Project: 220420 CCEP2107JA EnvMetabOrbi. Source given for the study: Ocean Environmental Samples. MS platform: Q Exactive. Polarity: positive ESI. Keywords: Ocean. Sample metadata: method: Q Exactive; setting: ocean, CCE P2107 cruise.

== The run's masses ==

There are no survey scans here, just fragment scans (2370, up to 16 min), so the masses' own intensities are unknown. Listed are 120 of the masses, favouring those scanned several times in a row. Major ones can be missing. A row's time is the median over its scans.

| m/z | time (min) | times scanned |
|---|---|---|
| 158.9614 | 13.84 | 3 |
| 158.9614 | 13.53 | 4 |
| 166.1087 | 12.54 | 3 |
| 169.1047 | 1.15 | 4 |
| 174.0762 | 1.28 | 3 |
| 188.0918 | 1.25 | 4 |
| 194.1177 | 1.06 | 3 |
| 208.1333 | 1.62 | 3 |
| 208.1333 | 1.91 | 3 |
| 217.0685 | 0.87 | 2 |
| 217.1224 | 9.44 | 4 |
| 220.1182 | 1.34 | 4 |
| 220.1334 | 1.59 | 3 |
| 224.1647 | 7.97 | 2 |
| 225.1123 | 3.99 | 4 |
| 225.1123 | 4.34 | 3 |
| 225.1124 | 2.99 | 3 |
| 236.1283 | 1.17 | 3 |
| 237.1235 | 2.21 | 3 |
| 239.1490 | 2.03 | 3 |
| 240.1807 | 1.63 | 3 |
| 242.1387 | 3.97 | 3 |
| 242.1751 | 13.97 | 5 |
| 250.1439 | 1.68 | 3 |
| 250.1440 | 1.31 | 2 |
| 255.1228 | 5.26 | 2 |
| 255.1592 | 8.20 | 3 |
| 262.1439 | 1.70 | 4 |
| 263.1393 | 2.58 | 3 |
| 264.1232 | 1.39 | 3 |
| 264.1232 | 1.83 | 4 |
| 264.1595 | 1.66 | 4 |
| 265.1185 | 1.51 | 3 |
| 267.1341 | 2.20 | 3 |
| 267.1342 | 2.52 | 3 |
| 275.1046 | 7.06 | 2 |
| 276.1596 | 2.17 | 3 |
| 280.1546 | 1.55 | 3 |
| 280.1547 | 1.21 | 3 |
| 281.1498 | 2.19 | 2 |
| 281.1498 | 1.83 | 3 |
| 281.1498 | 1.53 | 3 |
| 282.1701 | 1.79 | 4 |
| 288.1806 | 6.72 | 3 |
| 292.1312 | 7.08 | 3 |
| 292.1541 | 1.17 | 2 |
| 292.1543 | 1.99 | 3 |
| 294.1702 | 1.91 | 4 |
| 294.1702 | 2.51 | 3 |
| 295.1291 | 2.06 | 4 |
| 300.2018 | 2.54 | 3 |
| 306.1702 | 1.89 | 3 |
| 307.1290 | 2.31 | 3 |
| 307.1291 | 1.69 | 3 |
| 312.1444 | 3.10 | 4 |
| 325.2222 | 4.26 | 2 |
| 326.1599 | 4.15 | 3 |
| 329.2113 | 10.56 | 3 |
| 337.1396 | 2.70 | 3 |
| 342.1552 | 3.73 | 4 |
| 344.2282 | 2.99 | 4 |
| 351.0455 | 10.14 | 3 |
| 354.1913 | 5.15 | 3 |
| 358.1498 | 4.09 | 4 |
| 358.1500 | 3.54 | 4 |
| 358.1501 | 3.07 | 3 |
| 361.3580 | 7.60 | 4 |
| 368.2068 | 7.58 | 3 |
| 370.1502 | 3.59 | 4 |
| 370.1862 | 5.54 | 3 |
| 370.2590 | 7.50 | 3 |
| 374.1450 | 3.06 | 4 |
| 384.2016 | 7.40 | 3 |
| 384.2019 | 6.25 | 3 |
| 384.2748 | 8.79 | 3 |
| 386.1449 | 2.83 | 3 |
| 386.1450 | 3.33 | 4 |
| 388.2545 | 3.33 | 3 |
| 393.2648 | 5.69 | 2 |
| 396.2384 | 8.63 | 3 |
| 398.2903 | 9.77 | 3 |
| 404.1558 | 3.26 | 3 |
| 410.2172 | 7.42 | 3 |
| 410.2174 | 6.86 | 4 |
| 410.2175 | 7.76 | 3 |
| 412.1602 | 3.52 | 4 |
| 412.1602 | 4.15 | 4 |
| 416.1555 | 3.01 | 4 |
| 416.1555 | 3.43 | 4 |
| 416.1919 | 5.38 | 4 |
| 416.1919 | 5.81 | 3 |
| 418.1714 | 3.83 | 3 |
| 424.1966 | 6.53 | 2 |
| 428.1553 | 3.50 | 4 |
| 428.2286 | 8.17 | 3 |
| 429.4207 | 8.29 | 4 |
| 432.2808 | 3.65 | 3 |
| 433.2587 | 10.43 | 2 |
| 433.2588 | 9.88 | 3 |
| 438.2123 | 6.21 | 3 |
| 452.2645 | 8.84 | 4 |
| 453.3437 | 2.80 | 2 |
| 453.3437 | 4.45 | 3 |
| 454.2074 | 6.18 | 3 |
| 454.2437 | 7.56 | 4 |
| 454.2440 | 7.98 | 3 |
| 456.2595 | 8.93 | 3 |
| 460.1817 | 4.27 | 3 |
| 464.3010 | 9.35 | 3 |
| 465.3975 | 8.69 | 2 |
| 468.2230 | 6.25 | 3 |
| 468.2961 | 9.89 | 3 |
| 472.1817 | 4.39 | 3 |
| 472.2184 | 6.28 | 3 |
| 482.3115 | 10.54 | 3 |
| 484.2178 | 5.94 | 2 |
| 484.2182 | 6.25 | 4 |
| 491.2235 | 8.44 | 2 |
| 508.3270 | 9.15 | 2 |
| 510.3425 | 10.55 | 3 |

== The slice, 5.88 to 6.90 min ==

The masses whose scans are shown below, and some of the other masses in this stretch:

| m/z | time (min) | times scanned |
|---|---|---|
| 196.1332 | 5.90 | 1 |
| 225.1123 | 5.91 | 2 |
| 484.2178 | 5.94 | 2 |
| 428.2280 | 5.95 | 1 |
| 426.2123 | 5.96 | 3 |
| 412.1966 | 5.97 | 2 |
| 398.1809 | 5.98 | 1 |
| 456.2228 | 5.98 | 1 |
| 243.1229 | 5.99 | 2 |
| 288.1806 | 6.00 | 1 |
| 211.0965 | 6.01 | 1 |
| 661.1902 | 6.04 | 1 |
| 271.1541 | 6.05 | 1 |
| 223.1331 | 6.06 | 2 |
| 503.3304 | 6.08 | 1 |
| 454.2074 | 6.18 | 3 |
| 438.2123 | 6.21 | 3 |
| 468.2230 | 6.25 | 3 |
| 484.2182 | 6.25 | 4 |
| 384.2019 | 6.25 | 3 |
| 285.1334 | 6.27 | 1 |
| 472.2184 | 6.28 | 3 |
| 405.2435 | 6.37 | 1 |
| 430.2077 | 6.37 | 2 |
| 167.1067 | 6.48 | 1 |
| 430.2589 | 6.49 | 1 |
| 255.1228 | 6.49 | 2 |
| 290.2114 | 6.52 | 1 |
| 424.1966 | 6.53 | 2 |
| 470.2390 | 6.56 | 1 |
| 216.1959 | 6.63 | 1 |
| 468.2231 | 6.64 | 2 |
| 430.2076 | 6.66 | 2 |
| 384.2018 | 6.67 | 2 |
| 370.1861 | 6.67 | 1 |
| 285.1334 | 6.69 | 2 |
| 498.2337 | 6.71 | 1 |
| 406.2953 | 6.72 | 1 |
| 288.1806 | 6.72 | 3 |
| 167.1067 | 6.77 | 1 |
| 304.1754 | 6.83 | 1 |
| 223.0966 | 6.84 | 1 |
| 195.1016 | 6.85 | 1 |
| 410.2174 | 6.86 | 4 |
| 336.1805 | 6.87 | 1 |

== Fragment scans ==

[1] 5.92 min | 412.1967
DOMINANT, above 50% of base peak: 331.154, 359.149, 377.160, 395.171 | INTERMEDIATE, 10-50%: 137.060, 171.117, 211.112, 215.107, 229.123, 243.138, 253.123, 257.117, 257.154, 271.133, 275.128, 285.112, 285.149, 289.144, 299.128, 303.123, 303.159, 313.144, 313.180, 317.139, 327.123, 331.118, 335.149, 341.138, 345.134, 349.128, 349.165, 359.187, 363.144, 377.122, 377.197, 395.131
Likely formula C20H26O8 ([M+NH4]+, ion C20H30NO8+).
Peak formulas, by exact mass: 137.060 = C8H9O2+ | 171.117 = C13H15+ | 211.112 = C15H15O+ | 215.107 = C14H15O2+ | 229.123 = C15H17O2+ | 243.138 = C16H19O2+ | 253.123 = C17H17O2+ | 257.154 = C17H21O2+ | 271.133 = C17H19O3+ | 275.128 = C16H19O4+ | 285.112 = C17H17O4+ | 285.149 = C18H21O3+ | 289.144 = C17H21O4+ | 299.128 = C18H19O4+ | 303.123 = C17H19O5+ | 303.159 = C18H23O4+ | 313.144 = C19H21O4+ | 317.139 = C18H21O5+ | 327.123 = C19H19O5+ | 331.118 = C18H19O6+ | 331.154 = C19H23O5+ | 335.149 = C18H23O6+ | 341.138 = C20H21O5+ | 345.134 = C19H21O6+ | 349.128 = C18H21O7+ | 349.165 = C19H25O6+ | 359.149 = C20H23O6+ | 363.144 = C19H23O7+ | 377.160 = C20H25O7+ | 395.171 = C20H27O8+

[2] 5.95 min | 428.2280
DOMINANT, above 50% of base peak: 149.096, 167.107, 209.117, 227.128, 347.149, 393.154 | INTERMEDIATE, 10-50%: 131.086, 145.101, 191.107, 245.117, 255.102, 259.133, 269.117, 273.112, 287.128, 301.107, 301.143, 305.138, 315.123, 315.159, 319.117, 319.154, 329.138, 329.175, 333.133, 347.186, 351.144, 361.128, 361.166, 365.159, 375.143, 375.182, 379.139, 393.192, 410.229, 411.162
Likely formula C21H30O8 ([M+NH4]+, ion C21H34NO8+).
Peak formulas, by exact mass: 131.086 = C10H11+ | 145.101 = C11H13+ | 149.096 = C10H13O+ | 167.107 = C10H15O2+ | 191.107 = C12H15O2+ | 209.117 = C12H17O3+ | 227.128 = C12H19O4+ | 301.143 = C18H21O4+ | 315.123 = C18H19O5+ | 315.159 = C19H23O4+ | 319.154 = C18H23O5+ | 329.138 = C19H21O5+ | 329.175 = C20H25O4+ | 333.133 = C18H21O6+ | 347.149 = C19H23O6+ | 347.186 = C20H27O5+ | 351.144 = C18H23O7+ | 361.166 = C20H25O6+ | 365.159 = C19H25O7+ | 375.182 = C21H27O6+

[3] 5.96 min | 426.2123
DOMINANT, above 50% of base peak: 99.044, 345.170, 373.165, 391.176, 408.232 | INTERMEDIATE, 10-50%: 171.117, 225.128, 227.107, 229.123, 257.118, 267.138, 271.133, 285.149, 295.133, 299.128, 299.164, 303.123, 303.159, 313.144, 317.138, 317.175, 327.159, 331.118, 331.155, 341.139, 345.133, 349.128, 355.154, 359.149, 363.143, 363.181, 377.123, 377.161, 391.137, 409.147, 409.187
Likely formula C21H28O8 ([M+NH4]+, ion C21H32NO8+).
Peak formulas, by exact mass: 99.044 = C5H7O2+ | 171.117 = C13H15+ | 225.128 = C16H17O+ | 227.107 = C15H15O2+ | 229.123 = C15H17O2+ | 267.138 = C18H19O2+ | 285.149 = C18H21O3+ | 295.133 = C19H19O3+ | 299.128 = C18H19O4+ | 299.164 = C19H23O3+ | 303.159 = C18H23O4+ | 313.144 = C19H21O4+ | 317.138 = C18H21O5+ | 317.175 = C19H25O4+ | 327.159 = C20H23O4+ | 331.118 = C18H19O6+ | 331.155 = C19H23O5+ | 341.139 = C20H21O5+ | 345.133 = C19H21O6+ | 345.170 = C20H25O5+ | 349.128 = C18H21O7+ | 355.154 = C21H23O5+ | 359.149 = C20H23O6+ | 363.143 = C19H23O7+ | 363.181 = C20H27O6+ | 373.165 = C21H25O6+ | 391.176 = C21H27O7+ | 409.187 = C21H29O8+

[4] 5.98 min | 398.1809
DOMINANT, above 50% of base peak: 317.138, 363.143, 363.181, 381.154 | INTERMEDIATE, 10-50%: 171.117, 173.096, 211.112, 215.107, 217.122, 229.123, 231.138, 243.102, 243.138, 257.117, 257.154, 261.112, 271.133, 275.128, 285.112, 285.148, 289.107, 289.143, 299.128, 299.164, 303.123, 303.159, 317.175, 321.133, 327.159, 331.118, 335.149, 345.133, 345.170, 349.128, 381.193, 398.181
Likely formula C19H24O8 ([M+NH4]+, ion C19H28NO8+).
Peak formulas, by exact mass: 171.117 = C13H15+ | 173.096 = C12H13O+ | 211.112 = C15H15O+ | 215.107 = C14H15O2+ | 217.122 = C14H17O2+ | 229.123 = C15H17O2+ | 231.138 = C15H19O2+ | 243.138 = C16H19O2+ | 257.117 = C16H17O3+ | 257.154 = C17H21O2+ | 261.112 = C15H17O4+ | 271.133 = C17H19O3+ | 275.128 = C16H19O4+ | 285.112 = C17H17O4+ | 285.148 = C18H21O3+ | 289.107 = C16H17O5+ | 289.143 = C17H21O4+ | 299.128 = C18H19O4+ | 303.123 = C17H19O5+ | 303.159 = C18H23O4+ | 317.138 = C18H21O5+ | 321.133 = C17H21O6+ | 331.118 = C18H19O6+ | 335.149 = C18H23O6+ | 345.133 = C19H21O6+ | 349.128 = C18H21O7+ | 363.143 = C19H23O7+ | 381.154 = C19H25O8+ | 398.181 = C19H28NO8+ (precursor)

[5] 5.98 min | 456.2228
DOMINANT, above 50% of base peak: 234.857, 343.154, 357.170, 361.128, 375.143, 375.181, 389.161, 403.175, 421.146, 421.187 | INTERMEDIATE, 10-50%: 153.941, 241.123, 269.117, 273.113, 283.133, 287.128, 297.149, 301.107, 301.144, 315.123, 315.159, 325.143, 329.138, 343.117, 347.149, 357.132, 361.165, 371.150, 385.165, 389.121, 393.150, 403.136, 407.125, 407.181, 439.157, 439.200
Likely formula C22H30O9 ([M+NH4]+, ion C22H34NO9+).
Peak formulas, by exact mass: 241.123 = C16H17O2+ | 297.149 = C19H21O3+ | 315.159 = C19H23O4+ | 325.143 = C20H21O4+ | 329.138 = C19H21O5+ | 343.117 = C19H19O6+ | 343.154 = C20H23O5+ | 347.149 = C19H23O6+ | 357.170 = C21H25O5+ | 361.128 = C19H21O7+ | 361.165 = C20H25O6+ | 371.150 = C21H23O6+ | 375.143 = C20H23O7+ | 375.181 = C21H27O6+ | 385.165 = C22H25O6+ | 389.161 = C21H25O7+ | 403.175 = C22H27O7+ | 421.187 = C22H29O8+

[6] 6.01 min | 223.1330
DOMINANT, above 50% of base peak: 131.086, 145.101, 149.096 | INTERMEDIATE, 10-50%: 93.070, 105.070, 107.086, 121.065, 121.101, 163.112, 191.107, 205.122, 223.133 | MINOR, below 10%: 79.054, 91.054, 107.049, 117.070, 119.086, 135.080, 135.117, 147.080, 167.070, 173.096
Level 3: related to the [M+H]+ ion of Methyl jasmonate, CCC=CCC1C(=O)CCC1CC(=O)OC, with -H2 (-2.0157 Da). Likely C13H18O3, observed as [M+H]+. Most simply two fewer hydrogens (one more ring or double bond), position undetermined. Treat the relationship as a lead only.
Peak formulas, by exact mass: 79.054 = C6H7+ | 91.054 = C7H7+ | 93.070 = C7H9+ | 105.070 = C8H9+ | 107.049 = C7H7O+ | 107.086 = C8H11+ | 117.070 = C9H9+ | 119.086 = C9H11+ | 121.065 = C8H9O+ | 121.101 = C9H13+ | 131.086 = C10H11+ | 145.101 = C11H13+ | 147.080 = C10H11O+ | 149.096 = C10H13O+ | 163.112 = C11H15O+ | 167.070 = C9H11O3+ | 173.096 = C12H13O+ | 191.107 = C12H15O2+ | 205.122 = C13H17O2+ | 223.133 = C13H19O3+ (precursor)

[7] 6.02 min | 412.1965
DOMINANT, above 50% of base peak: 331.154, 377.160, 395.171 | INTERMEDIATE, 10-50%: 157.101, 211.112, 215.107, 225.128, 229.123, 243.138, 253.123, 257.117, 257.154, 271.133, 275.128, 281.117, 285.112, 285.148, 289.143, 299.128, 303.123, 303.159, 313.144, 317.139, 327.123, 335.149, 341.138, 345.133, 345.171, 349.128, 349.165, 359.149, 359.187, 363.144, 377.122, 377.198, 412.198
Likely formula C20H26O8 ([M+NH4]+, ion C20H30NO8+).
Peak formulas, by exact mass: 157.101 = C12H13+ | 211.112 = C15H15O+ | 215.107 = C14H15O2+ | 225.128 = C16H17O+ | 229.123 = C15H17O2+ | 243.138 = C16H19O2+ | 253.123 = C17H17O2+ | 257.154 = C17H21O2+ | 271.133 = C17H19O3+ | 275.128 = C16H19O4+ | 281.117 = C18H17O3+ | 285.112 = C17H17O4+ | 285.148 = C18H21O3+ | 289.143 = C17H21O4+ | 299.128 = C18H19O4+ | 303.123 = C17H19O5+ | 303.159 = C18H23O4+ | 313.144 = C19H21O4+ | 317.139 = C18H21O5+ | 327.123 = C19H19O5+ | 331.154 = C19H23O5+ | 335.149 = C18H23O6+ | 341.138 = C20H21O5+ | 345.133 = C19H21O6+ | 349.128 = C18H21O7+ | 349.165 = C19H25O6+ | 359.149 = C20H23O6+ | 363.144 = C19H23O7+ | 377.160 = C20H25O7+ | 395.171 = C20H27O8+ | 412.198 = C20H30NO8+ (precursor)

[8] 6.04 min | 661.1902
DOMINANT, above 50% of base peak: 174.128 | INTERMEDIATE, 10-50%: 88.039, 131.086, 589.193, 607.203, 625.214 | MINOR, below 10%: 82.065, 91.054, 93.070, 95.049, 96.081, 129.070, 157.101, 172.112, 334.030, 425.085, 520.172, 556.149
Neutral losses: HCl to 625.214. Low-mass fragments fit 174.128 C12H16N+, 131.086 C10H11+, 96.081 C6H10N+, 95.049 C6H7O+, 91.054 C7H7+, 88.039 C3H6NO2+.

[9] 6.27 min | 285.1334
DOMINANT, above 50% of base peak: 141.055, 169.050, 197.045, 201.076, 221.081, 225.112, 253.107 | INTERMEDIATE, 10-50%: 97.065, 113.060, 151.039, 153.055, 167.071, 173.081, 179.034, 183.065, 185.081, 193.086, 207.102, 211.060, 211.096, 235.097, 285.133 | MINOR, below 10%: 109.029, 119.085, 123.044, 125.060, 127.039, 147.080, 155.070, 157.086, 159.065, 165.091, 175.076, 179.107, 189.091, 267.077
Likely formula C14H20O6 ([M+H]+, ion C14H21O6+).
Peak formulas, by exact mass: 97.065 = C6H9O+ | 109.029 = C6H5O2+ | 113.060 = C6H9O2+ | 119.085 = C9H11+ | 123.044 = C7H7O2+ | 125.060 = C7H9O2+ | 127.039 = C6H7O3+ | 141.055 = C7H9O3+ | 147.080 = C10H11O+ | 151.039 = C8H7O3+ | 153.055 = C8H9O3+ | 155.070 = C8H11O3+ | 157.086 = C8H13O3+ | 159.065 = C7H11O4+ | 165.091 = C10H13O2+ | 167.071 = C9H11O3+ | 169.050 = C8H9O4+ | 173.081 = C8H13O4+ | 175.076 = C11H11O2+ | 179.107 = C11H15O2+ | 183.065 = C9H11O4+ | 185.081 = C9H13O4+ | 189.091 = C12H13O2+ | 193.086 = C11H13O3+ | 197.045 = C9H9O5+ | 201.076 = C9H13O5+ | 207.102 = C12H15O3+ | 211.060 = C10H11O5+ | 211.096 = C11H15O4+ | 221.081 = C12H13O4+ | 225.112 = C12H17O4+ | 235.097 = C13H15O4+ | 253.107 = C13H17O5+ | 285.133 = C14H21O6+ (precursor)

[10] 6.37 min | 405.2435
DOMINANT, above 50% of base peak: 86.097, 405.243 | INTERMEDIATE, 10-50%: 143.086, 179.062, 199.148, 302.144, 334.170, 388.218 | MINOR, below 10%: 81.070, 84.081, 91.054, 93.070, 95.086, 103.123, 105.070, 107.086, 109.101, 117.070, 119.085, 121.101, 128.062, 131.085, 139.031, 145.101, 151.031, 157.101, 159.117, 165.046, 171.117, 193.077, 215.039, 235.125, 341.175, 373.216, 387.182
Candidate ion formulas, none certain: C21H39Cl2N2O+, score 0.21; C20H33N6OS+, score 0.20. Neutral losses: NH3 to 388.218. Low-mass fragments fit 171.117 C13H15+, 157.101 C12H13+, 145.101 C11H13+, 143.086 C11H11+, 131.085 C10H11+, 121.101 C9H13+, 119.085 C9H11+, 109.101 C8H13+, 107.086 C8H11+, 105.070 C8H9+, 103.123 C5H15N2+, 93.070 C7H9+, 86.097 C5H12N+, 84.081 C5H10N+. Commonly read as 86.097 (leucine or isoleucine immonium), though other structures fit.

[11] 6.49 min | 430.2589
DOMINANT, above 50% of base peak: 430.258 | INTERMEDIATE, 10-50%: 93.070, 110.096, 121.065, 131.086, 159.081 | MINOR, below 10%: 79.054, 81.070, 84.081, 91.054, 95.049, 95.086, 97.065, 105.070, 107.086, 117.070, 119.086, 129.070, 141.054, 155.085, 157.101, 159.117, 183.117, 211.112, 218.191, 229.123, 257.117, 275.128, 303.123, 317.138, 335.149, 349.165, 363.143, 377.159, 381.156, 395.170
Ion formula C25H36NO5+; adduct and structure open. This scan alone may not settle the call.
Peak formulas, by exact mass: 79.054 = C6H7+ | 81.070 = C6H9+ | 84.081 = C5H10N+ | 91.054 = C7H7+ | 93.070 = C7H9+ | 95.049 = C6H7O+ | 95.086 = C7H11+ | 97.065 = C6H9O+ | 105.070 = C8H9+ | 107.086 = C8H11+ | 110.096 = C7H12N+ | 117.070 = C9H9+ | 119.086 = C9H11+ | 121.065 = C8H9O+ | 129.070 = C10H9+ | 131.086 = C10H11+ | 141.054 = C7H9O3+ | 155.085 = C12H11+ | 157.101 = C12H13+ | 159.081 = C11H11O+ | 159.117 = C12H15+ | 183.117 = C14H15+ | 211.112 = C15H15O+ | 218.191 = C15H24N+ | 229.123 = C15H17O2+ | 257.117 = C16H17O3+ | 275.128 = C16H19O4+ | 303.123 = C17H19O5+ | 317.138 = C18H21O5+ | 430.258 = C25H36NO5+ (precursor)

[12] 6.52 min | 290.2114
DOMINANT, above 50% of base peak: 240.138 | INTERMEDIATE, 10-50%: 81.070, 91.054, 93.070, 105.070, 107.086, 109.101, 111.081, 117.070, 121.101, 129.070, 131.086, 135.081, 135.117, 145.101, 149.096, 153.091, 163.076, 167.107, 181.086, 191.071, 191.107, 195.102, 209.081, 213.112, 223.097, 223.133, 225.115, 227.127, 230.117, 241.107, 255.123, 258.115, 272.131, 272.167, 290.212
Ion formula C18H28NO2+; adduct and structure open.

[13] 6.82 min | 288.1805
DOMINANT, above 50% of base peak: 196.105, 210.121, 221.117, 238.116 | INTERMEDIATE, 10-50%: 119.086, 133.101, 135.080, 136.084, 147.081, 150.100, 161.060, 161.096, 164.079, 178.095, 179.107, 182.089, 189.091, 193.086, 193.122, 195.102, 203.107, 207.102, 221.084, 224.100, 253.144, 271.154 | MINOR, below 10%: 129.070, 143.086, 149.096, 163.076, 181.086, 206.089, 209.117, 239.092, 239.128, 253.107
Likely formula C14H22O5 ([M+NH4]+, ion C14H26NO5+). This scan alone may not settle the call.
Peak formulas, by exact mass: 119.086 = C9H11+ | 129.070 = C10H9+ | 133.101 = C10H13+ | 135.080 = C9H11O+ | 143.086 = C11H11+ | 147.081 = C10H11O+ | 149.096 = C10H13O+ | 161.096 = C11H13O+ | 179.107 = C11H15O2+ | 189.091 = C12H13O2+ | 193.086 = C11H13O3+ | 193.122 = C12H17O2+ | 195.102 = C11H15O3+ | 203.107 = C13H15O2+ | 207.102 = C12H15O3+ | 209.117 = C12H17O3+ | 221.117 = C13H17O3+ | 239.128 = C13H19O4+ | 253.144 = C14H21O4+ | 271.154 = C14H23O5+

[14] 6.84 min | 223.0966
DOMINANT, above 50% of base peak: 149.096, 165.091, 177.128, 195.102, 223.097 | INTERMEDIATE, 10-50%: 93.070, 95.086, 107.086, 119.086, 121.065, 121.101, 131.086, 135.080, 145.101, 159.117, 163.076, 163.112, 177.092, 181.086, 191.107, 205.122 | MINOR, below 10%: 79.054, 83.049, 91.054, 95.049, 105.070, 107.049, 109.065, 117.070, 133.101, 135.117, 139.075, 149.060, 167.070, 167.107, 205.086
Ion formula C12H15O4+; adduct and structure open.
Peak formulas, by exact mass: 79.054 = C6H7+ | 83.049 = C5H7O+ | 91.054 = C7H7+ | 93.070 = C7H9+ | 95.049 = C6H7O+ | 95.086 = C7H11+ | 105.070 = C8H9+ | 107.049 = C7H7O+ | 107.086 = C8H11+ | 109.065 = C7H9O+ | 117.070 = C9H9+ | 119.086 = C9H11+ | 121.065 = C8H9O+ | 121.101 = C9H13+ | 131.086 = C10H11+ | 133.101 = C10H13+ | 135.080 = C9H11O+ | 135.117 = C10H15+ | 139.075 = C8H11O2+ | 145.101 = C11H13+ | 149.060 = C9H9O2+ | 149.096 = C10H13O+ | 163.076 = C10H11O2+ | 165.091 = C10H13O2+ | 167.070 = C9H11O3+ | 167.107 = C10H15O2+ | 177.092 = C11H13O2+ | 181.086 = C10H13O3+ | 195.102 = C11H15O3+ | 205.086 = C12H13O3+ | 223.097 = C12H15O4+ (precursor)

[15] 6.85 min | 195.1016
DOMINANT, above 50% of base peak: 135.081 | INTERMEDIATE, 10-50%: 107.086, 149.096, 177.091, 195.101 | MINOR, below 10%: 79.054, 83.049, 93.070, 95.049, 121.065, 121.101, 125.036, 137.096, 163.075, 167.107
Ion formula C11H15O3+; adduct and structure open.
Peak formulas, by exact mass: 79.054 = C6H7+ | 83.049 = C5H7O+ | 93.070 = C7H9+ | 95.049 = C6H7O+ | 107.086 = C8H11+ | 121.065 = C8H9O+ | 121.101 = C9H13+ | 135.081 = C9H11O+ | 137.096 = C9H13O+ | 149.096 = C10H13O+ | 163.075 = C10H11O2+ | 167.107 = C10H15O2+ | 177.091 = C11H13O2+ | 195.101 = C11H15O3+ (precursor)

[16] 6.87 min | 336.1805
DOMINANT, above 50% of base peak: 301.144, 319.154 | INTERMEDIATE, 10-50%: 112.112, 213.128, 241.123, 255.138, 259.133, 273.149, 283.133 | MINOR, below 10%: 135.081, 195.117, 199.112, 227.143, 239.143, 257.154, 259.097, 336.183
Ion formula C18H26NO5+; adduct and structure open.
Peak formulas, by exact mass: 135.081 = C9H11O+ | 195.117 = C15H15+ | 199.112 = C14H15O+ | 213.128 = C15H17O+ | 227.143 = C16H19O+ | 239.143 = C17H19O+ | 241.123 = C16H17O2+ | 255.138 = C17H19O2+ | 257.154 = C17H21O2+ | 259.097 = C15H15O4+ | 259.133 = C16H19O3+ | 273.149 = C17H21O3+ | 283.133 = C18H19O3+ | 301.144 = C18H21O4+ | 319.154 = C18H23O5+ | 336.183 = C18H26NO5+ (precursor)

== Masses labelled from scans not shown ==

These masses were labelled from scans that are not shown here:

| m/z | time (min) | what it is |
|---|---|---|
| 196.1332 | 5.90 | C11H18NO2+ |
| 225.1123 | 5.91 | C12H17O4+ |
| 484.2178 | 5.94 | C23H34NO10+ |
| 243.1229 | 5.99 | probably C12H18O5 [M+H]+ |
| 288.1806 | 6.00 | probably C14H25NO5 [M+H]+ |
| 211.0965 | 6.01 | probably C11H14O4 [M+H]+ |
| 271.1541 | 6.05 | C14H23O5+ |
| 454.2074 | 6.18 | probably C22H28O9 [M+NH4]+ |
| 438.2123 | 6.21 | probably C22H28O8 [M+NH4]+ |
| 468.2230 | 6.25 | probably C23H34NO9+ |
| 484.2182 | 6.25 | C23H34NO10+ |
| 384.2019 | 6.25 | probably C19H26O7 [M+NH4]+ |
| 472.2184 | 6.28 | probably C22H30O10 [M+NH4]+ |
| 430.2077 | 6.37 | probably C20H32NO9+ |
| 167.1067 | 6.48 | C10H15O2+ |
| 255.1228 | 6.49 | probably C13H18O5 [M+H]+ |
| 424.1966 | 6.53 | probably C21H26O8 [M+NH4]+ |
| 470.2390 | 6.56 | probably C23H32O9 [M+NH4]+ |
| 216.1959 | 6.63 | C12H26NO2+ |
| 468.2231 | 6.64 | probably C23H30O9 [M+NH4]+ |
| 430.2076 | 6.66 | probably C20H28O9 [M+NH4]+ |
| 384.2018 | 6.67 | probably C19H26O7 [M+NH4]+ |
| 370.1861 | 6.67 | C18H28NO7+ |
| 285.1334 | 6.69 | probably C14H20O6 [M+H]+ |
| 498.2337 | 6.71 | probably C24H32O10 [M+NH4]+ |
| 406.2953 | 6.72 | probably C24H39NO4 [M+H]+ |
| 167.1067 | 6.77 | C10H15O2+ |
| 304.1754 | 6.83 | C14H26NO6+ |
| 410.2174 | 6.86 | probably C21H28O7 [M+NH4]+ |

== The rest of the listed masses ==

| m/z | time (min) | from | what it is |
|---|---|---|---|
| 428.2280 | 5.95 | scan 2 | probably C21H30O8 [M+NH4]+ |
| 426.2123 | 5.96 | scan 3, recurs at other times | probably C21H28O8 [M+NH4]+ (perhaps background, or a peak's tail) |
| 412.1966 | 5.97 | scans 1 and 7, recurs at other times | probably C20H26O8 [M+NH4]+ (perhaps background, or a peak's tail) |
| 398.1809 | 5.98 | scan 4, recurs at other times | probably C19H24O8 [M+NH4]+ (perhaps background, or a peak's tail) |
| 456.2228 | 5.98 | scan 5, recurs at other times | probably C22H30O9 [M+NH4]+ (perhaps background, or a peak's tail) |
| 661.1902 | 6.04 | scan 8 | unassigned |
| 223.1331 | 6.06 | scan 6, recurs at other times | probably C13H18O3 [M+H]+ (perhaps background, or a peak's tail) |
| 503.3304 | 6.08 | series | likely an ethoxylated polymer, one of a series with steps of C2H4O |
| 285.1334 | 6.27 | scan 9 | probably C14H20O6 [M+H]+ |
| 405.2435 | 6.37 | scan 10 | unassigned |
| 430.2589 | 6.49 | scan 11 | probably C25H36NO5+ |
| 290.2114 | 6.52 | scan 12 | probably C18H28NO2+ |
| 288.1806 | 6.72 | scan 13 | probably C14H22O5 [M+NH4]+ |
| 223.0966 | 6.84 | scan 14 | C12H15O4+ |
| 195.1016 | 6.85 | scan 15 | C11H15O3+ |
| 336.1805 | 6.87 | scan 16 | C18H26NO5+ |